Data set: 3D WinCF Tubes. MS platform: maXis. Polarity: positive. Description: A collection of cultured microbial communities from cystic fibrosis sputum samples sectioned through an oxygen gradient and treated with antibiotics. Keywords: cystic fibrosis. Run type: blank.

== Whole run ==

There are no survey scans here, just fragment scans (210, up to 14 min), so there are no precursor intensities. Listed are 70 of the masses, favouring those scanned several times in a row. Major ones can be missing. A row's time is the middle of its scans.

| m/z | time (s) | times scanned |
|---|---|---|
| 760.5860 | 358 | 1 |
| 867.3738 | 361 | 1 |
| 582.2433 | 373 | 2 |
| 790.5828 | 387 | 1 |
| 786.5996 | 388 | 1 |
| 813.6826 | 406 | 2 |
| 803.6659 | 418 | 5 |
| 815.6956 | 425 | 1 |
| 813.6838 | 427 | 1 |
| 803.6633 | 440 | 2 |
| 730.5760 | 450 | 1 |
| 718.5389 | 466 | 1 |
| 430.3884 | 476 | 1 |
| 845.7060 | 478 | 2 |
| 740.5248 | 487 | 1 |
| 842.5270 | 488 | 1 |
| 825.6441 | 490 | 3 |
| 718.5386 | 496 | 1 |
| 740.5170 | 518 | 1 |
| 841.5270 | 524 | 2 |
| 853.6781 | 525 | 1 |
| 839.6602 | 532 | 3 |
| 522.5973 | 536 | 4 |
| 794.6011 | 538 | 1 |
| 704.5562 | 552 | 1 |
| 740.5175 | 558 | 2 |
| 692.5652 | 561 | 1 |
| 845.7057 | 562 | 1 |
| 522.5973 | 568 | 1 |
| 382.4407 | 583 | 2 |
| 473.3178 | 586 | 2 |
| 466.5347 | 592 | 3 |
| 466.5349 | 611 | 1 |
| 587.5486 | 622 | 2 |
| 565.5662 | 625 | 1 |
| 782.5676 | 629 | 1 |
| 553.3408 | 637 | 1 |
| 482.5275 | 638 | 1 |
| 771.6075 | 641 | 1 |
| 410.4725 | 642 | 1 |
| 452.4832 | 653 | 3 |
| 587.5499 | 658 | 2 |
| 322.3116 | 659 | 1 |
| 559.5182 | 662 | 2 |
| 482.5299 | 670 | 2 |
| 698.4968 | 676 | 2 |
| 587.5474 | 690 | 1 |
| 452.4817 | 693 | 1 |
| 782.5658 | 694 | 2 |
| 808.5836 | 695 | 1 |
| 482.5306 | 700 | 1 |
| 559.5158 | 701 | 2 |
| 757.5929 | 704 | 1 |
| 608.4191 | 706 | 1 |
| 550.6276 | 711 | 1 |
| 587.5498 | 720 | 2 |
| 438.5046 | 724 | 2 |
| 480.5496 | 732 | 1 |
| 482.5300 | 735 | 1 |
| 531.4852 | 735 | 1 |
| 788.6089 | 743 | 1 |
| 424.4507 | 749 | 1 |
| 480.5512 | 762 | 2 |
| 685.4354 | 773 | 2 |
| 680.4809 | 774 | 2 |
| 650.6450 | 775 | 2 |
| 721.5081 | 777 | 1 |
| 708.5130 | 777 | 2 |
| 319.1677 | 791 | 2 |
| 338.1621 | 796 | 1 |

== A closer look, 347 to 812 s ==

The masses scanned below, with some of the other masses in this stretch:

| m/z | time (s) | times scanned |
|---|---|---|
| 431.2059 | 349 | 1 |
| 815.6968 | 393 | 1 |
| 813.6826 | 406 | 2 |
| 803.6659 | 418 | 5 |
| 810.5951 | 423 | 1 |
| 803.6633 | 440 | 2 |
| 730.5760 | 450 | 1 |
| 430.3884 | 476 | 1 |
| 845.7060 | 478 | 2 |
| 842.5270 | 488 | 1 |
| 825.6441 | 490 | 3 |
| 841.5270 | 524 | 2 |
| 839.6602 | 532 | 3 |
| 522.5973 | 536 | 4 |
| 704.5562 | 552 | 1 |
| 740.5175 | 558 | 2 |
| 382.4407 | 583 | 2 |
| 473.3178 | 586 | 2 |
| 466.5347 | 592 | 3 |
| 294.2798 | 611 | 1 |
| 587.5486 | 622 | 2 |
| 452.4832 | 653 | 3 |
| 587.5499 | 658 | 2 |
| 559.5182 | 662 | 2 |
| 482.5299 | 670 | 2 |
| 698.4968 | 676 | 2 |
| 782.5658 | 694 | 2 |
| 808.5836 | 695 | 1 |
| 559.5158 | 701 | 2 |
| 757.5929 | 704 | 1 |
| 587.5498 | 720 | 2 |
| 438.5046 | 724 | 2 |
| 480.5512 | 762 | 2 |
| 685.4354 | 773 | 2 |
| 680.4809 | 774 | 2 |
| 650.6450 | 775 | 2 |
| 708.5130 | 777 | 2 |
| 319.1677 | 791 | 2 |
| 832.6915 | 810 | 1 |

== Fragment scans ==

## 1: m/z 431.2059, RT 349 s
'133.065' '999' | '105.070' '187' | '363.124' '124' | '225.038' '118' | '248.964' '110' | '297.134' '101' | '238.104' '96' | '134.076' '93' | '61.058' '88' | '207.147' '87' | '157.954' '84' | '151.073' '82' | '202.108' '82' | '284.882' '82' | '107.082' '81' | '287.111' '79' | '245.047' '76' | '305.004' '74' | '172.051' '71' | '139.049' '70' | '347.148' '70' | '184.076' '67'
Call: Assigned ions: 347.148 C19H23O6+, 297.134 C15H21O6+, 287.111 C13H19O7+, 225.038 C10H9O6+, 133.065 C9H9O+, 105.070 C8H9+. Best ion formula, uncertain: C24H31O7+. Estimated probability 0.59.

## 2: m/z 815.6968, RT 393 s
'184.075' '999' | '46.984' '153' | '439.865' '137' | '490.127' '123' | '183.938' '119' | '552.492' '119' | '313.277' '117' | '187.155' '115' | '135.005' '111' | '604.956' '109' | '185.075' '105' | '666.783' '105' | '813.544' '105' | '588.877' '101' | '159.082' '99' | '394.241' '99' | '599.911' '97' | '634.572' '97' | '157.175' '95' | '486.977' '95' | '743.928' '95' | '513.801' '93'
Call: Likely the lipid SM 42:1;O2 (C47H95N2O6P, [M+H]+). Estimated probability 0.74.

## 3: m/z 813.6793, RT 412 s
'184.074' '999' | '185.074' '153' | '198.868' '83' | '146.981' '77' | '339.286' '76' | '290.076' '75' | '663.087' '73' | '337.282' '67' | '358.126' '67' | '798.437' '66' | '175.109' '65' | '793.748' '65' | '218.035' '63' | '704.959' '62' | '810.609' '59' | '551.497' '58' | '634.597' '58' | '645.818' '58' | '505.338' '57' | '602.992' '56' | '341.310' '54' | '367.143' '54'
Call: Assigned ions: 339.286 C21H39O3+, 337.282 C20H37N2O2+, 290.076 C11H17NO6P+. Tentatively the lipid SM 42:2;O2 (C47H93N2O6P, [M+H]+). Estimated probability 0.57.

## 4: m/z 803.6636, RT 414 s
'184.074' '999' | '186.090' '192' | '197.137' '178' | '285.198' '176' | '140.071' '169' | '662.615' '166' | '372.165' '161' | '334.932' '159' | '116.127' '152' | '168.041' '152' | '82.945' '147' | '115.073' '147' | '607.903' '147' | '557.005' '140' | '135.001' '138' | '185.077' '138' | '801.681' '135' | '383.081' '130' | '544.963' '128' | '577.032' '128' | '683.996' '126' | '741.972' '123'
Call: Fragments: 186.090 C12H12NO+, 140.071 C7H10NO2+. Best ion formula, uncertain: C45H92N2O7P+.

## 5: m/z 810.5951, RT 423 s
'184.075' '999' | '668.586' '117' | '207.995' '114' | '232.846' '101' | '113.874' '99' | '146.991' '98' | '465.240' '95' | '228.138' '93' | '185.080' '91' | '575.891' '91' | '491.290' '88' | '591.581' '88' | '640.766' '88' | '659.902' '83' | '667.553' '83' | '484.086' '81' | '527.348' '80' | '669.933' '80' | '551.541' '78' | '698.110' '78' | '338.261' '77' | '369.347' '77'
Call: Peaks explained: 591.581 C43H75+, 527.348 C29H52O6P+, 369.347 C27H45+, 228.138 C15H18NO+. Tentatively the lipid PC 38:4 (C46H84NO8P, [M+H]+). Estimated probability 0.57.

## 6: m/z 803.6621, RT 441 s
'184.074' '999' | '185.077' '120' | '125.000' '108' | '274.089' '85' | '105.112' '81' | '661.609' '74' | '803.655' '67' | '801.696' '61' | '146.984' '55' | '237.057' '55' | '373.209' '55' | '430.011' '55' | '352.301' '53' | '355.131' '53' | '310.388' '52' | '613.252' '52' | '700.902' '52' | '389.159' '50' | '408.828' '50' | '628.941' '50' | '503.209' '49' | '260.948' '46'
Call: Best ion formula, uncertain: C45H92N2O7P+.

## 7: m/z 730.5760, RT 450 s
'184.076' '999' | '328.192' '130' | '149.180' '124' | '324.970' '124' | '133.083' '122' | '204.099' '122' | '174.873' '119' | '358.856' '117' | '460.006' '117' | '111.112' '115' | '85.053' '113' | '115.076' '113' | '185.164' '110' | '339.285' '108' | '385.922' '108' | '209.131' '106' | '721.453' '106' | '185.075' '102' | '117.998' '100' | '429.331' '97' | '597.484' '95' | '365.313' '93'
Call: Best ion formula, uncertain: C41H81NO7P+.

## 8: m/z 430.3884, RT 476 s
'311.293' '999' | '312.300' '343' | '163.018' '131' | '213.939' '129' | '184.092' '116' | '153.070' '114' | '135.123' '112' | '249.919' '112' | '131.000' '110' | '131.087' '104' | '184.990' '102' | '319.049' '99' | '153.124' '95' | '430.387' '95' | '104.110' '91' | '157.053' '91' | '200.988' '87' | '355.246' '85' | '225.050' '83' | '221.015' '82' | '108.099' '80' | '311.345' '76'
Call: Best ion formula, uncertain: C25H52NO4+. Estimated probability 0.78.

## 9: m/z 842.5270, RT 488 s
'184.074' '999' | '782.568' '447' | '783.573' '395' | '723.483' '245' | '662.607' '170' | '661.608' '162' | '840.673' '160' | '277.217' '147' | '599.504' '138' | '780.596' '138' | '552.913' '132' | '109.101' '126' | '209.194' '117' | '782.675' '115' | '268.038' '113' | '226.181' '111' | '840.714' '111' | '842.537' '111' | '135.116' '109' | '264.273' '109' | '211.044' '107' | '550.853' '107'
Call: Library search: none. No confident formula. By mass alone: 109.101 C8H13+.

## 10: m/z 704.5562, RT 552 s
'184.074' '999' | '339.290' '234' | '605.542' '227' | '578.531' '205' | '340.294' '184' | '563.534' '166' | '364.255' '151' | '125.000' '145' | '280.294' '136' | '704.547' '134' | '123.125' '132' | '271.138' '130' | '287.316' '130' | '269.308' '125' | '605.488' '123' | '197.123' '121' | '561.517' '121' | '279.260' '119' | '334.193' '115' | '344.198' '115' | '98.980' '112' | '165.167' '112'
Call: Assigned ions: 339.290 C21H39O3+, 125.000 C2H6O4P+. Best ion formula, uncertain: C39H79NO7P+. Estimated probability 0.64. Likely class: Glycerophospholipids.

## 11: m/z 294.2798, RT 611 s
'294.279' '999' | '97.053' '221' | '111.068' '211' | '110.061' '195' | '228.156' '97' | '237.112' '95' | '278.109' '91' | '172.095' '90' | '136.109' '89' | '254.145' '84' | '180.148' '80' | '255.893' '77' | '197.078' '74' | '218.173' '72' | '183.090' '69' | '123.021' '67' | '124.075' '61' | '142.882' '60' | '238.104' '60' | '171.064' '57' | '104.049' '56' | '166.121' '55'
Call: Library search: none. Candidate ion formulas, none certain: C19H36NO+ 0.27. By mass alone: 110.061 C6H8NO+.

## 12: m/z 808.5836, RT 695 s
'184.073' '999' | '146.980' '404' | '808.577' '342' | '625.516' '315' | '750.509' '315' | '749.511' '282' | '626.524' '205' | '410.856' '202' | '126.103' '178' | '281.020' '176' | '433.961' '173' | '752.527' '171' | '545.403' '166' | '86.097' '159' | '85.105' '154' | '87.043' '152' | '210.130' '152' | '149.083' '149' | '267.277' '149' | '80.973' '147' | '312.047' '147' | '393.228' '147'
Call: Assigned ions: 750.509 C42H73NO8P+, 749.511 C43H74O8P+, 87.043 C4H7O2+, 86.097 C5H12N+. Likely the lipid PC 38:5 (C46H82NO8P, [M+H]+). Estimated probability 0.74.

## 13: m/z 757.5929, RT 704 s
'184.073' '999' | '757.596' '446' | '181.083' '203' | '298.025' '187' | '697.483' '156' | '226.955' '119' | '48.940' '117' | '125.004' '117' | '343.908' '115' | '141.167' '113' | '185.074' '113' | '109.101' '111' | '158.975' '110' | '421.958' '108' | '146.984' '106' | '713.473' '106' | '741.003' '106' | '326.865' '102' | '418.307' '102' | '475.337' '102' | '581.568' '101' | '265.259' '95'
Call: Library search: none. No confident formula. By mass alone: 109.101 C8H13+.

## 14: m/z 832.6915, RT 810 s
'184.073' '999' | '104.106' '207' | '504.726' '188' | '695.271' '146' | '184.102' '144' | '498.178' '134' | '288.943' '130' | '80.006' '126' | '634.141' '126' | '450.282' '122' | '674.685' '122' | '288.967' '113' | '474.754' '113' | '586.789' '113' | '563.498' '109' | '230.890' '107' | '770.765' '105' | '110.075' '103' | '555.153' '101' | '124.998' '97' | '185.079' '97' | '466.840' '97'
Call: Best ion formula, uncertain: C47H96N2O7P+. What was isolated is the M+1 isotope of that ion.

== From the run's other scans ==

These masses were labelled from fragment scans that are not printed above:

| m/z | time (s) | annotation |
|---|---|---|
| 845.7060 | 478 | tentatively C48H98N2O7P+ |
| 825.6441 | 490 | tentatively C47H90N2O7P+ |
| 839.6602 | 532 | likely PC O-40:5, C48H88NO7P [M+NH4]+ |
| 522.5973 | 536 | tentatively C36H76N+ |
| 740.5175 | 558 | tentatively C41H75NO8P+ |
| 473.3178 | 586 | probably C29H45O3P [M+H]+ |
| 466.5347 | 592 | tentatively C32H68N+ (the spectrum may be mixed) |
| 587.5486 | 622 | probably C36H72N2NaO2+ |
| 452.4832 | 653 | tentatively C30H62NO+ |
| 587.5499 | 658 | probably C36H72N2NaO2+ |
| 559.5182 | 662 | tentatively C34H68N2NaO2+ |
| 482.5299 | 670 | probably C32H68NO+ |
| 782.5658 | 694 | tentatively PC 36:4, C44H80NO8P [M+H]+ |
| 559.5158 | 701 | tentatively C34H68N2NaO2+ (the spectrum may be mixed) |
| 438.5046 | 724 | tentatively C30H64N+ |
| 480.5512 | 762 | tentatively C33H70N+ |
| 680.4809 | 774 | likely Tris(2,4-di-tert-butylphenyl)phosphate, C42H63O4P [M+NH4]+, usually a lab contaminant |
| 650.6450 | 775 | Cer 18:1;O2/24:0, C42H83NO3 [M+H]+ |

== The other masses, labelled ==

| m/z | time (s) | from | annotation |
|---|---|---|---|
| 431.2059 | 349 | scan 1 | tentatively C24H31O7+ |
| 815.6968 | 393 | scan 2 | likely SM 42:1;O2, C47H95N2O6P [M+H]+ |
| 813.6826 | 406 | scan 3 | tentatively SM 42:2;O2, C47H93N2O6P [M+H]+ |
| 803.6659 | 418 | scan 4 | tentatively C45H92N2O7P+ |
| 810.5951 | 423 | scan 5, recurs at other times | tentatively PC 38:4, C46H84NO8P [M+H]+ (perhaps background, or a peak's tail) |
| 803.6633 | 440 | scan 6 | tentatively C45H92N2O7P+ |
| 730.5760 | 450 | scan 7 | tentatively C41H81NO7P+ |
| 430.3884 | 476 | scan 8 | tentatively C25H52NO4+ |
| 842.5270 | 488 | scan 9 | unknown |
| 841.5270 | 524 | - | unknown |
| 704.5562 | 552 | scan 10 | tentatively C39H79NO7P+ |
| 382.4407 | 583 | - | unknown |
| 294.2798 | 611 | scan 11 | unknown |
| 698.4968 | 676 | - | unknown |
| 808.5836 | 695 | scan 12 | likely PC 38:5, C46H82NO8P [M+H]+ |
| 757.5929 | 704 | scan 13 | unknown |
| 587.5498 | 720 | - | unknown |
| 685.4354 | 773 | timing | probably [M+Na]+ of the molecule that gives 680.4809 (likely Tris(2,4-di-tert-butylphenyl)phosphate), usually a lab contaminant |
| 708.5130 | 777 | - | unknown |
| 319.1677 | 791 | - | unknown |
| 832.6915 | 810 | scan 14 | perhaps an isotope peak of C47H96N2O7P+ |

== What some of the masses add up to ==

- At 774 s, 2 masses probably come from one molecule, likely Tris(2,4-di-tert-butylphenyl)phosphate (C42H63O4P), usually a lab contaminant: 680.4809 [M+NH4]+ and 685.4354 [M+Na]+.